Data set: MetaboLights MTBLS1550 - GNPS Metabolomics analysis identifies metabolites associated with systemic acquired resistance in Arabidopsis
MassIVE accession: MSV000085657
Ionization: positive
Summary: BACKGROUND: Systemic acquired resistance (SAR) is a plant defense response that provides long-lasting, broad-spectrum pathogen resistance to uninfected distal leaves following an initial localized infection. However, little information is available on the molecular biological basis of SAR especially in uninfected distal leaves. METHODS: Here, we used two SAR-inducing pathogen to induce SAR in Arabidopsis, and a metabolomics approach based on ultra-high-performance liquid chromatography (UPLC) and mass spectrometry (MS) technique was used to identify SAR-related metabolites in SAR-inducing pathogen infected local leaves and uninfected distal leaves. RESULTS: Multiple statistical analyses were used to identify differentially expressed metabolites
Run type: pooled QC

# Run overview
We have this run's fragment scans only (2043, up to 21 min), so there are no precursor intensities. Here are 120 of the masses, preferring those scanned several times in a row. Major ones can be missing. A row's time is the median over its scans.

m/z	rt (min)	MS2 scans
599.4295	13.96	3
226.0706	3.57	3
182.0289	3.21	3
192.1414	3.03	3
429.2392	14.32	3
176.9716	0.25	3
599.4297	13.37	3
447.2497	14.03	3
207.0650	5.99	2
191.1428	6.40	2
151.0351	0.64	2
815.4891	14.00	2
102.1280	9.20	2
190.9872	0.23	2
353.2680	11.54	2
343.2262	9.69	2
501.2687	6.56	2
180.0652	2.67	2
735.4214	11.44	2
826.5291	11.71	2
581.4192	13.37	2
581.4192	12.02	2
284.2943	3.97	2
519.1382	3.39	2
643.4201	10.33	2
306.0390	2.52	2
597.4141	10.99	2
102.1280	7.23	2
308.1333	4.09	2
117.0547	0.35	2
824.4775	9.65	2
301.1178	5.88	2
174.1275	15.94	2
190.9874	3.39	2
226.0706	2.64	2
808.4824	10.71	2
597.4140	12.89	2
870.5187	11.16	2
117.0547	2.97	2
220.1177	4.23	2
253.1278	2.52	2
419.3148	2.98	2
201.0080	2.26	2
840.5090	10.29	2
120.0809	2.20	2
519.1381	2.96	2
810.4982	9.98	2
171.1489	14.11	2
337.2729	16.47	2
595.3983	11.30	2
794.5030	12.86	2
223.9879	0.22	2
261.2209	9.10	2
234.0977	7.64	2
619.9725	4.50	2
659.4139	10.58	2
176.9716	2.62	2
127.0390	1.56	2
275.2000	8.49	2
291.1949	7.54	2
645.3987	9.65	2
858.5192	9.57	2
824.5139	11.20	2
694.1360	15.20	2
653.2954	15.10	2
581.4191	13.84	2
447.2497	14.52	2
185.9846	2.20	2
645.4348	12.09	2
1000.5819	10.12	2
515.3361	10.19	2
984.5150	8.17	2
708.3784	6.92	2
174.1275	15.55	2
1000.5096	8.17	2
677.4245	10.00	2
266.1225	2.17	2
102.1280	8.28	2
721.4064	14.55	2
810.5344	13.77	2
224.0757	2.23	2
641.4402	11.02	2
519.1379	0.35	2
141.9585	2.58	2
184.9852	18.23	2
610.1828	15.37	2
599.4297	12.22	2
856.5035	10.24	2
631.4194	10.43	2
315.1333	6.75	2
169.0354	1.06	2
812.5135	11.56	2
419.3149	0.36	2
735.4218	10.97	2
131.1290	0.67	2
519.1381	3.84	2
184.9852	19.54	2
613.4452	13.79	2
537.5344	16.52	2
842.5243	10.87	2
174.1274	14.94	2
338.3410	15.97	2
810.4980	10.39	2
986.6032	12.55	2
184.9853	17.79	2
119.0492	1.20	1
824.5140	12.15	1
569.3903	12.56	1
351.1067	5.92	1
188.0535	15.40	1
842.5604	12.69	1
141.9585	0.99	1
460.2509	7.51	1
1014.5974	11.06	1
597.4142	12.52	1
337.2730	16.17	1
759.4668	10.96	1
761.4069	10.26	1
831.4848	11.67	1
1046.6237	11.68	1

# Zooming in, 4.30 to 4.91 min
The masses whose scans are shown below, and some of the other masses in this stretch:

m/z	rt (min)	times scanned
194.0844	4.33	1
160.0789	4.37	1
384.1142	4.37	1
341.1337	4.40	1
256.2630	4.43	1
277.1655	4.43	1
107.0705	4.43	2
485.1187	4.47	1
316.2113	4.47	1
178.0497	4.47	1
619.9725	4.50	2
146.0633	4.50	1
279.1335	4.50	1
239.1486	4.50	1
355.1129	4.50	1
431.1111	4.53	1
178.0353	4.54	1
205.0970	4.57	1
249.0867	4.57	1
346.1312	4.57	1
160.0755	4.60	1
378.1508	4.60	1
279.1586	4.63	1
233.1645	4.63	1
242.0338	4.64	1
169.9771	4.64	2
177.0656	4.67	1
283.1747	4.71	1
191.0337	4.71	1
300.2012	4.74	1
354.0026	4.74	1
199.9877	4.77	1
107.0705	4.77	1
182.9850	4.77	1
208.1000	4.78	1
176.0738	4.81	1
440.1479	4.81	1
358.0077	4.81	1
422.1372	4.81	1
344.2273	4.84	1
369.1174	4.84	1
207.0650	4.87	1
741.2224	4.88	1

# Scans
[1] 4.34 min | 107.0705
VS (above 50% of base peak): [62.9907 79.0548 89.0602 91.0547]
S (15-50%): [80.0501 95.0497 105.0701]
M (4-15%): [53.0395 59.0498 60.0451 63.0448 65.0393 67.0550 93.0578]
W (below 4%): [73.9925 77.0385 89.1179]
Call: [M+H]+ of C4H10O3, probably Diethylene glycol, OCCOCCO.

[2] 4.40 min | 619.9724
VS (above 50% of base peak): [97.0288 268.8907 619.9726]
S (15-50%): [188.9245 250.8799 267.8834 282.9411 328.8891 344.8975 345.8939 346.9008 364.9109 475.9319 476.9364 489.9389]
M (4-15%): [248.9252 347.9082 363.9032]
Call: Likely inorganic or metal-containing ion.

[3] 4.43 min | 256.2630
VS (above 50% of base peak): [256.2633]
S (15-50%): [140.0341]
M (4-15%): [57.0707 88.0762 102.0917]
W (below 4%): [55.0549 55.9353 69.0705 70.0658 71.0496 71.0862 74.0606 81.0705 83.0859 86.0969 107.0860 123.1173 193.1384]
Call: Likely formula C16H33NO ([M+H]+, ion C16H34NO+).
Candidates for C16H33NO [M+H]+, with the chance of each: Palmitamide, CCCCCCCCCCCCCCCC(N)=O 0.24; something else 0.76
Peak assignments: m/z 55.0549 C4H7+; m/z 57.0707 C4H9+; m/z 69.0705 C5H9+; m/z 70.0658 C4H8N+; m/z 71.0496 C4H7O+; m/z 71.0862 C5H11+; m/z 74.0606 C3H8NO+; m/z 81.0705 C6H9+; m/z 83.0859 C6H11+; m/z 86.0969 C5H12N+; m/z 88.0762 C4H10NO+; m/z 102.0917 C5H12NO+; m/z 123.1173 C9H15+; m/z 256.2633 C16H34NO+ (precursor)

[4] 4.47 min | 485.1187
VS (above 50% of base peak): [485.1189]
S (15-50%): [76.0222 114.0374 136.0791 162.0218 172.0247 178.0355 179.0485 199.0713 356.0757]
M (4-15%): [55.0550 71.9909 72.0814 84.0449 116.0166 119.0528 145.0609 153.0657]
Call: [M+H]+ of C16H28N4O7S3; a weak lead is Sulforaphane-glutathione, C[S+]([O-])CCCCN=C(S)SCC(NC(=O)CCC(N)C(=O)O)C(=O)NCC(=O)O or something close to it.
Peak assignments: m/z 55.0550 C4H7+; m/z 71.9909 C2H2NS+; m/z 72.0814 C4H10N+; m/z 76.0222 C2H6NS+; m/z 84.0449 C4H6NO+; m/z 114.0374 C5H8NS+; m/z 116.0166 C4H6NOS+; m/z 119.0528 C5H11OS+; m/z 136.0791 C5H14NOS+; m/z 145.0609 C5H9N2O3+; m/z 153.0657 C7H9N2O2+; m/z 162.0218 C5H8NO3S+; m/z 199.0713 C8H11N2O4+; m/z 485.1189 C16H29N4O7S3+ (precursor)

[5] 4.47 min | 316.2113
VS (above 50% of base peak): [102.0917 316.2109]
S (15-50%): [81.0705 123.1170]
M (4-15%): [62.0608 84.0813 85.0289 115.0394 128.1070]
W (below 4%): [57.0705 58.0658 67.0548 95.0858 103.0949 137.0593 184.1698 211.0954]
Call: Likely formula C16H29NO5 ([M+H]+, ion C16H30NO5+).
Candidates for C16H29NO5 [M+H]+, with the chance of each: CC1(C)CC(OC(=O)CCCC(=O)O)CC(C)(C)N1CCO (in silico) 0.05; COC(=O)CCC(=O)OCCN1C(C)(C)CC(O)CC1(C)C 0.03; COC(=O)CCC(=O)OC1CC(C)(C)N(CCO)C(C)(C)C1 (in silico) 0.03; something else 0.89
Peak assignments: m/z 62.0608 C2H8NO+; m/z 81.0705 C6H9+; m/z 84.0813 C5H10N+; m/z 85.0289 C4H5O2+; m/z 102.0917 C5H12NO+; m/z 115.0394 C5H7O3+; m/z 123.1170 C9H15+; m/z 128.1070 C7H14NO+; m/z 316.2109 C16H30NO5+ (precursor)

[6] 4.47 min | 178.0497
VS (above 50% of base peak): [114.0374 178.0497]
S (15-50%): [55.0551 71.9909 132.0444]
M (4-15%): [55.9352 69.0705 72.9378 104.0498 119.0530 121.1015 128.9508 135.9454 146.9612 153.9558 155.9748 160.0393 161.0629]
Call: Likely formula C9H7NO3 ([M+H]+, ion C9H8NO3+).

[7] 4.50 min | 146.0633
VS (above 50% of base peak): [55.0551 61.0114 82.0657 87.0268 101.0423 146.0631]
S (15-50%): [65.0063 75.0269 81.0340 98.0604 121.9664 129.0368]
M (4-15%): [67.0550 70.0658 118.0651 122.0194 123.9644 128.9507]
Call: [M+H]+ of C6H11NOS; best candidate, uncertain: 5-methylsulfinylpentyl nitrile, C[S+]([O-])CCCCC#N. Likely class: Sulfoxides.
Candidates for C6H11NOS [M+H]+, with the chance of each: 5-methylsulfinylpentyl nitrile, C[S+]([O-])CCCCC#N 0.65; something else 0.35
Peak assignments: m/z 55.0551 C4H7+ loss of C2H5NOS; m/z 61.0114 C2H5S+ loss of C4H7NO; m/z 65.0063 CH5OS+ loss of C5H7N; m/z 67.0550 C5H7+ loss of CH5NOS; m/z 70.0658 C4H8N+ loss of C2H4OS; m/z 75.0269 C3H7S+ loss of C3H5NO; m/z 81.0340 C5H5O+; m/z 82.0657 C5H8N+ loss of CH4OS; m/z 87.0268 C4H7S+ loss of C2H5NO; m/z 98.0604 C5H8NO+ loss of CH4S; m/z 101.0423 C5H9S+ loss of CH3NO; m/z 129.0368 C6H9OS+ loss of NH3; m/z 146.0631 C6H12NOS+ (precursor)

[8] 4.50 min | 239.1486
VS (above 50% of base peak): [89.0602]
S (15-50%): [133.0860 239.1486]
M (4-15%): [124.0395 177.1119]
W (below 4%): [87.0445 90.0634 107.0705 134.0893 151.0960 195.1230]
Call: [M+H]+ of C10H22O6, probably pentaethylene glycol, OCCOCCOCCOCCOCCO.
Candidates for C10H22O6 [M+H]+, with the chance of each: pentaethylene glycol, OCCOCCOCCOCCOCCO 0.90; something else 0.10
Peak assignments: m/z 89.0602 C4H9O2+ from *CCOCCO; m/z 133.0860 C6H13O3+ from *CCOCCOCCO; m/z 177.1119 C8H17O4+ from *CCOCCOCCOCCO; m/z 239.1486 C10H23O6+ (precursor)

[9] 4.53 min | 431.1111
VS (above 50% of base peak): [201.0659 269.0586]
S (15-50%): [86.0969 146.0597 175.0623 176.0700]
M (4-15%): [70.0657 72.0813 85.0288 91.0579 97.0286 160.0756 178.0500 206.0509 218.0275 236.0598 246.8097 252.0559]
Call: Neutral losses: C6H10O5 to 269.0586. Low-mass fragments fit 97.0286 C5H5O2+, 86.0969 C5H12N+, 85.0288 C4H5O2+, 72.0813 C4H10N+, 70.0657 C4H8N+. Commonly read as 86.0969 (leucine or isoleucine immonium), though other structures fit.

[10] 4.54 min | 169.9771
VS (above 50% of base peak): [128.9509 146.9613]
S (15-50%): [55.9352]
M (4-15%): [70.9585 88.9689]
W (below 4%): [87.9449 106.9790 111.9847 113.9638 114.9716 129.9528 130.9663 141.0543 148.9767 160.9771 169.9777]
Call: Likely inorganic or metal-containing ion.

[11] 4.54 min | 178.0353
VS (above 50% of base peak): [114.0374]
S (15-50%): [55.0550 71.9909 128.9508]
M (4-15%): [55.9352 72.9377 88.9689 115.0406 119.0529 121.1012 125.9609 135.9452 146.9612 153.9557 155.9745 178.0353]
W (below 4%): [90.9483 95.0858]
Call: [M+H]+ of C6H11NOS2, probably sulforaphane, C[S+]([O-])CCCCN=C=S.
Candidates for C6H11NOS2 [M+H]+, with the chance of each: sulforaphane, C[S+]([O-])CCCCN=C=S 0.75; something else 0.25
Peak assignments: m/z 55.0550 C4H7+; m/z 71.9909 C2H2NS+; m/z 114.0374 C5H8NS+ from *CCCCN=C=S; m/z 119.0529 C5H11OS+ from *CCCC[S+](C)[O-]; m/z 178.0353 C6H12NOS2+ (precursor)

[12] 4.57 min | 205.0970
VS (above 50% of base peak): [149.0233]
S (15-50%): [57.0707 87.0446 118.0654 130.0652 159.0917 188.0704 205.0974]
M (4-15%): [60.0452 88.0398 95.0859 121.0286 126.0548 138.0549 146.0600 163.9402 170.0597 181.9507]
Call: Likely formula C11H12N2O2 ([M+H]+, ion C11H13N2O2+).
Candidates for C11H12N2O2 [M+H]+, with the chance of each: Tryptophan, NC(Cc1c[nH]c2ccccc12)C(=O)O 0.08; 2-amino-3-indol-1-ylpropanoic acid, NC(Cn1ccc2ccccc21)C(=O)O 0.07; O=C(O)C1CC2c3ccccc3NC2N1 0.06; something else 0.79
Peak assignments: m/z 57.0707 C4H9+; m/z 60.0452 C2H6NO+; m/z 87.0446 C4H7O2+; m/z 88.0398 C3H6NO2+; m/z 95.0859 C7H11+; m/z 118.0654 C8H8N+ loss of C3H5NO2; m/z 121.0286 C7H5O2+ loss of C4H8N2; m/z 126.0548 C6H8NO2+ loss of C5H5N; m/z 130.0652 C9H8N+ loss of C2H5NO2; m/z 138.0549 C7H8NO2+ loss of C4H5N; m/z 146.0600 C9H8NO+ loss of C2H5NO; m/z 159.0917 C10H11N2+ loss of CH2O2; m/z 170.0597 C11H8NO+ loss of H2O + NH3; m/z 188.0704 C11H10NO2+ loss of NH3; m/z 205.0974 C11H13N2O2+ (precursor)

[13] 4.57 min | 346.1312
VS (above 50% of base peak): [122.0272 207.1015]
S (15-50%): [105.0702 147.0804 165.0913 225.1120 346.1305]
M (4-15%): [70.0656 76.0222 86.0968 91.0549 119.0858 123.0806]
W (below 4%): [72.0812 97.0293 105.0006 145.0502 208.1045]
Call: Likely formula C15H23NO6S ([M+H]+, ion C15H24NO6S+).
Peak assignments: m/z 70.0656 C4H8N+; m/z 76.0222 C2H6NS+; m/z 86.0968 C5H12N+; m/z 91.0549 C7H7+; m/z 105.0702 C8H9+; m/z 119.0858 C9H11+; m/z 122.0272 C3H8NO2S+; m/z 123.0806 C8H11O+; m/z 147.0804 C10H11O+; m/z 165.0913 C10H13O2+; m/z 207.1015 C12H15O3+; m/z 225.1120 C12H17O4+; m/z 346.1305 C15H24NO6S+ (precursor)

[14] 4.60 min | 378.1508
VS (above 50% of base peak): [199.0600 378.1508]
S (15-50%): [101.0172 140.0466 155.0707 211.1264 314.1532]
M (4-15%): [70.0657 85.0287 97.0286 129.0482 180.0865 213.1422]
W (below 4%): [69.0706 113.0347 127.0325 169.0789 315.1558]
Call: Low-mass fragments fit 155.0707 C8H11O3+, 113.0347 C4H5N2O2+, 97.0286 C5H5O2+, 85.0287 C4H5O2+, 70.0657 C4H8N+, 69.0706 C5H9+.

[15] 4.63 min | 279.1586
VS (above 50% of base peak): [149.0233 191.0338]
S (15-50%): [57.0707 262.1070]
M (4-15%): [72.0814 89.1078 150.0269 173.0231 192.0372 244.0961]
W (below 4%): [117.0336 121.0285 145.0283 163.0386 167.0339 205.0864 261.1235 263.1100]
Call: Likely formula C16H22O4 ([M+H]+, ion C16H23O4+).

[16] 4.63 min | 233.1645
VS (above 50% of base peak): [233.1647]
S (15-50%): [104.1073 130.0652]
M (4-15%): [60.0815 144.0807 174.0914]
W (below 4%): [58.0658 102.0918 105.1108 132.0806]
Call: Tentative composition C14H21N2O+.
Peak assignments: m/z 60.0815 C3H10N+; m/z 102.0918 C5H12NO+; m/z 104.1073 C5H14NO+; m/z 130.0652 C9H8N+; m/z 132.0806 C9H10N+; m/z 144.0807 C10H10N+ loss of C4H11NO; m/z 174.0914 C11H12NO+ loss of C3H9N; m/z 233.1647 C14H21N2O+ (precursor)

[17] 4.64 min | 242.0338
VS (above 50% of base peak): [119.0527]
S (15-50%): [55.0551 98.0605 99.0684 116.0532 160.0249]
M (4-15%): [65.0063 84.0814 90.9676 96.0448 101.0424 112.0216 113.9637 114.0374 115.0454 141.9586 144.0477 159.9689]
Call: Likely inorganic or metal-containing ion. This scan alone may not settle the call.

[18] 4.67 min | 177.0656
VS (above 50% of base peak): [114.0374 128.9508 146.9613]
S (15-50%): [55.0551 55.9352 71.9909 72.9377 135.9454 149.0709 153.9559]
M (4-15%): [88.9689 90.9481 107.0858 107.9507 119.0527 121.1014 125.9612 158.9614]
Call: Likely formula C9H8N2O2 ([M+H]+, ion C9H9N2O2+). Much of the strong signal is not assigned to this ion.

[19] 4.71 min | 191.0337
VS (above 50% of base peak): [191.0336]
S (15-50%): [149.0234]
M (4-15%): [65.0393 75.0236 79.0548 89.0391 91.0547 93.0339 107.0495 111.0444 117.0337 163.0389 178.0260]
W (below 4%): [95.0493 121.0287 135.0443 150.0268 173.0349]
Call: Likely formula C10H6O4 ([M+H]+, ion C10H7O4+).
Peak assignments: m/z 89.0391 C7H5+; m/z 91.0547 C7H7+ loss of C3O4; m/z 93.0339 C6H5O+ loss of C4H2O3; m/z 107.0495 C7H7O+ loss of C3O3; m/z 117.0337 C8H5O+ loss of C2H2O3; m/z 121.0287 C7H5O2+ loss of C3H2O2; m/z 135.0443 C8H7O2+ loss of C2O2; m/z 149.0234 C8H5O3+ loss of C2H2O; m/z 163.0389 C9H7O3+ loss of CO; m/z 178.0260 C9H6O4+•; m/z 191.0336 C10H7O4+ (precursor)

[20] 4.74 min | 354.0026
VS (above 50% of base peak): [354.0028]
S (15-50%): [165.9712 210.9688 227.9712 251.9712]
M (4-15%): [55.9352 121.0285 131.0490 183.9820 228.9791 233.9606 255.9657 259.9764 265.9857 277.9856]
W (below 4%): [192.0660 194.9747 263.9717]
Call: Likely inorganic or metal-containing ion.

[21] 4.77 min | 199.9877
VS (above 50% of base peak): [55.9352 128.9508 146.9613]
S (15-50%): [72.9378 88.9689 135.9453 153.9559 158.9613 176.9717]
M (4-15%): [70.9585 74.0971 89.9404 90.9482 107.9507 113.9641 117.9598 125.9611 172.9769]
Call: Likely inorganic or metal-containing ion.

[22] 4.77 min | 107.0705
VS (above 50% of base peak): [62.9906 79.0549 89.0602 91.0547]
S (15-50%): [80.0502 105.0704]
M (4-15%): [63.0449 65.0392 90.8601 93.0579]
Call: [M+H]+ of C4H10O3, probably Diethylene glycol, OCCOCCO. Much of the strong signal is not assigned to this ion.

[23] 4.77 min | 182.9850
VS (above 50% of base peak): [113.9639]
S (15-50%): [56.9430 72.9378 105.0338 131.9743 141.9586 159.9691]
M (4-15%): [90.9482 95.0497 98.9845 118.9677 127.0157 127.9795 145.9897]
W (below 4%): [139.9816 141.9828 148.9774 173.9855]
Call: Likely inorganic or metal-containing ion.

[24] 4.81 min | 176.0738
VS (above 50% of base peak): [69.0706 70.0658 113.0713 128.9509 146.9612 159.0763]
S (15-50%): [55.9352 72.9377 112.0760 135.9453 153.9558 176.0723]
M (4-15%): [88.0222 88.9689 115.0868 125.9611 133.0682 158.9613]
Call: Tentative composition C7H14NO2S+. Much of the strong signal is not assigned to this ion.

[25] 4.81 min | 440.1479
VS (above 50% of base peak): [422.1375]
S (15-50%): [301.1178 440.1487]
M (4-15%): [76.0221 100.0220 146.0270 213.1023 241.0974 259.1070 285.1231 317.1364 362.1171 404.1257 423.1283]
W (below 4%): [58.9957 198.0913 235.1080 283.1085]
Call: Likely formula C19H25N3O7S ([M+H]+, ion C19H26N3O7S+).
Peak assignments: m/z 76.0221 C2H6NS+; m/z 100.0220 C4H6NS+; m/z 146.0270 C5H8NO2S+; m/z 213.1023 C13H13N2O+; m/z 241.0974 C14H13N2O2+; m/z 285.1231 C16H17N2O3+; m/z 301.1178 C16H17N2O4+; m/z 362.1171 C17H20N3O4S+ loss of C2H6O3; m/z 422.1375 C19H24N3O6S+ loss of H2O; m/z 440.1487 C19H26N3O7S+ (precursor)

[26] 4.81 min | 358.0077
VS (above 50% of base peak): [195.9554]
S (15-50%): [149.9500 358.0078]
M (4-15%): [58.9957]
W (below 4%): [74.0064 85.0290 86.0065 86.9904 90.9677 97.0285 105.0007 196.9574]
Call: Likely inorganic or metal-containing ion.

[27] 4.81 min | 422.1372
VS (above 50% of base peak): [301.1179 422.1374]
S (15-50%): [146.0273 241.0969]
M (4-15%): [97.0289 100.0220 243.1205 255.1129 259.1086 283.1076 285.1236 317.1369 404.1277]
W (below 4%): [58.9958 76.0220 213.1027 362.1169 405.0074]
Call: Appears at about the same time as scan 25, and together they fit one molecule, C19H25N3O7S, as [M+H]+ there and [M+H-H2O]+ here. So this ion is probably C19H24N3O6S+.
Peak assignments: m/z 58.9958 C2H3S+; m/z 76.0220 C2H6NS+; m/z 97.0289 C5H5O2+; m/z 100.0220 C4H6NS+; m/z 146.0273 C5H8NO2S+; m/z 213.1027 C13H13N2O+; m/z 241.0969 C14H13N2O2+; m/z 243.1205 C16H19S+; m/z 255.1129 C15H15N2O2+; m/z 259.1086 C14H15N2O3+; m/z 283.1076 C16H15N2O3+; m/z 285.1236 C16H17N2O3+; m/z 301.1179 C16H17N2O4+; m/z 317.1369 C16H19N3O4+•; m/z 362.1169 C17H20N3O4S+ loss of C2H4O2; m/z 404.1277 C19H22N3O5S+ loss of H2O; m/z 422.1374 C19H24N3O6S+ (precursor)

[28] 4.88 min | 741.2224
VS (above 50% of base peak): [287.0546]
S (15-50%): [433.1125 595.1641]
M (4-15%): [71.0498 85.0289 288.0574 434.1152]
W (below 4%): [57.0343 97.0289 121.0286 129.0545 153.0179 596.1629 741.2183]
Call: Likely formula C33H40O19 ([M+H]+, ion C33H41O19+). Likely class: Flavonoids.
Candidates for C33H40O19 [M+H]+, with the chance of each: CC1OC(Oc2cc(O)c3c(=O)c(OC4OC(C)C(O)C(O)C4OC4OC(CO)C(O)C(O)C4O)c(-c4ccc(O)cc4)oc3c2)C(O)C(O)C1O 0.13; CC1OC(Oc2cc(O)c3c(=O)c(OC4OC(C)C(OC5OC(CO)C(O)C(O)C5O)C(O)C4O)c(-c4ccc(O)cc4)oc3c2)C(O)C(O)C1O 0.13; Kaempferol-3-Glucoside-2''-Rhamnoside-7-Rhamnoside, CC1OC(Oc2cc(O)c3c(=O)c(OC4OC(CO)C(O)C(O)C4OC4OC(C)C(O)C(O)C4O)c(-c4ccc(O)cc4)oc3c2)C(O)C(O)C1O 0.08; CC1OC(Oc2c(-c3ccc(O)cc3)oc3cc(OC4OC(CO)C(O)C(O)C4OC4OC(C)C(O)C(O)C4O)cc(O)c3c2=O)C(O)C(O)C1O 0.08; something else 0.58
Peak assignments: m/z 71.0498 C4H7O+; m/z 85.0289 C4H5O2+; m/z 287.0546 C15H11O6+; m/z 433.1125 C21H21O10+; m/z 741.2183 C33H41O19+ (precursor)

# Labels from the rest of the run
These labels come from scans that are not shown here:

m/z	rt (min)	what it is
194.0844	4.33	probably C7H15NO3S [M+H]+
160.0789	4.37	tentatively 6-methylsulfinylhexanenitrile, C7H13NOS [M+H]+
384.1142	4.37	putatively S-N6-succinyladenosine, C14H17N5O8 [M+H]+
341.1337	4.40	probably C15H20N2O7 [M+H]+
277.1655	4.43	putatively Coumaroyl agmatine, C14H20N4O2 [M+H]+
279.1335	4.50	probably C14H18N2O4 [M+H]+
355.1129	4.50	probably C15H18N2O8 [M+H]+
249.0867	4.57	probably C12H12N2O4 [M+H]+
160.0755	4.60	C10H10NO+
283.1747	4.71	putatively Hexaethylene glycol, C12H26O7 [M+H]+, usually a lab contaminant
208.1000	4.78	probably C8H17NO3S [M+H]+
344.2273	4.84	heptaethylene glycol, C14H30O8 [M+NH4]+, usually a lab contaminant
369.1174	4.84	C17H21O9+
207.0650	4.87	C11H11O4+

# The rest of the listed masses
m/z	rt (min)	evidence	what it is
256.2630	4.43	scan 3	probably C16H33NO [M+H]+
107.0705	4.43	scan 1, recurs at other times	likely Diethylene glycol, C4H10O3 [M+H]+, usually a lab contaminant (perhaps background, or a peak's tail)
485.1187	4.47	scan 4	tentatively Sulforaphane-glutathione or an isomer, C16H28N4O7S3 [M+H]+
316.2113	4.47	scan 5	probably C16H29NO5 [M+H]+
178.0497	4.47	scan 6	probably C9H7NO3 [M+H]+
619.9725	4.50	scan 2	probably an inorganic or metal-containing ion
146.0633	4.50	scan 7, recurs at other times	tentatively 5-methylsulfinylpentyl nitrile, C6H11NOS [M+H]+ (perhaps background, or a peak's tail)
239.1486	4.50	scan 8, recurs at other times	likely pentaethylene glycol, C10H22O6 [M+H]+, usually a lab contaminant (perhaps background, or a peak's tail)
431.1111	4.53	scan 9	unlabelled
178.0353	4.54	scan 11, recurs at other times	likely sulforaphane, C6H11NOS2 [M+H]+ (perhaps background, or a peak's tail)
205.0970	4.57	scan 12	probably C11H12N2O2 [M+H]+
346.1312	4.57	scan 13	probably C15H23NO6S [M+H]+
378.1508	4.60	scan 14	unlabelled
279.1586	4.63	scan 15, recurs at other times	probably C16H22O4 [M+H]+ (perhaps background, or a peak's tail)
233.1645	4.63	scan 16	tentatively C14H21N2O+
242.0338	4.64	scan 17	probably an inorganic or metal-containing ion
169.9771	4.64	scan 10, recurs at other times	probably an inorganic or metal-containing ion (perhaps background, or a peak's tail)
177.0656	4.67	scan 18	probably C9H8N2O2 [M+H]+ (the spectrum may be mixed)
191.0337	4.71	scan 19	probably C10H6O4 [M+H]+
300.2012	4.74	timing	probably [M+NH4]+ of the molecule that gives 283.1747 (putatively Hexaethylene glycol), usually a lab contaminant
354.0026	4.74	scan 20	probably an inorganic or metal-containing ion
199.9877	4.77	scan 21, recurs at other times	probably an inorganic or metal-containing ion (perhaps background, or a peak's tail)
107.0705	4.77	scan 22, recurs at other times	likely Diethylene glycol, C4H10O3 [M+H]+ (the spectrum may be mixed), usually a lab contaminant (perhaps background, or a peak's tail)
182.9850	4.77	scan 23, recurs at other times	probably an inorganic or metal-containing ion (perhaps background, or a peak's tail)
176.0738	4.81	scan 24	tentatively C7H14NO2S+ (the spectrum may be mixed)
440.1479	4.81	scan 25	probably C19H25N3O7S [M+H]+
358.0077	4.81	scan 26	probably an inorganic or metal-containing ion
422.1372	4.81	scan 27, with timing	probably [M+H-H2O]+ of the molecule that gives 440.1479 (C19H25N3O7S)
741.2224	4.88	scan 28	probably C33H40O19 [M+H]+

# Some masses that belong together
- At 4.71 min, 2 masses probably come from one molecule, putatively Hexaethylene glycol (C12H26O7), usually a lab contaminant: 283.1747 [M+H]+ and 300.2012 [M+NH4]+.
- At 4.81 min, 2 masses probably come from one molecule, C19H25N3O7S: 440.1479 [M+H]+ and 422.1372 [M+H-H2O]+.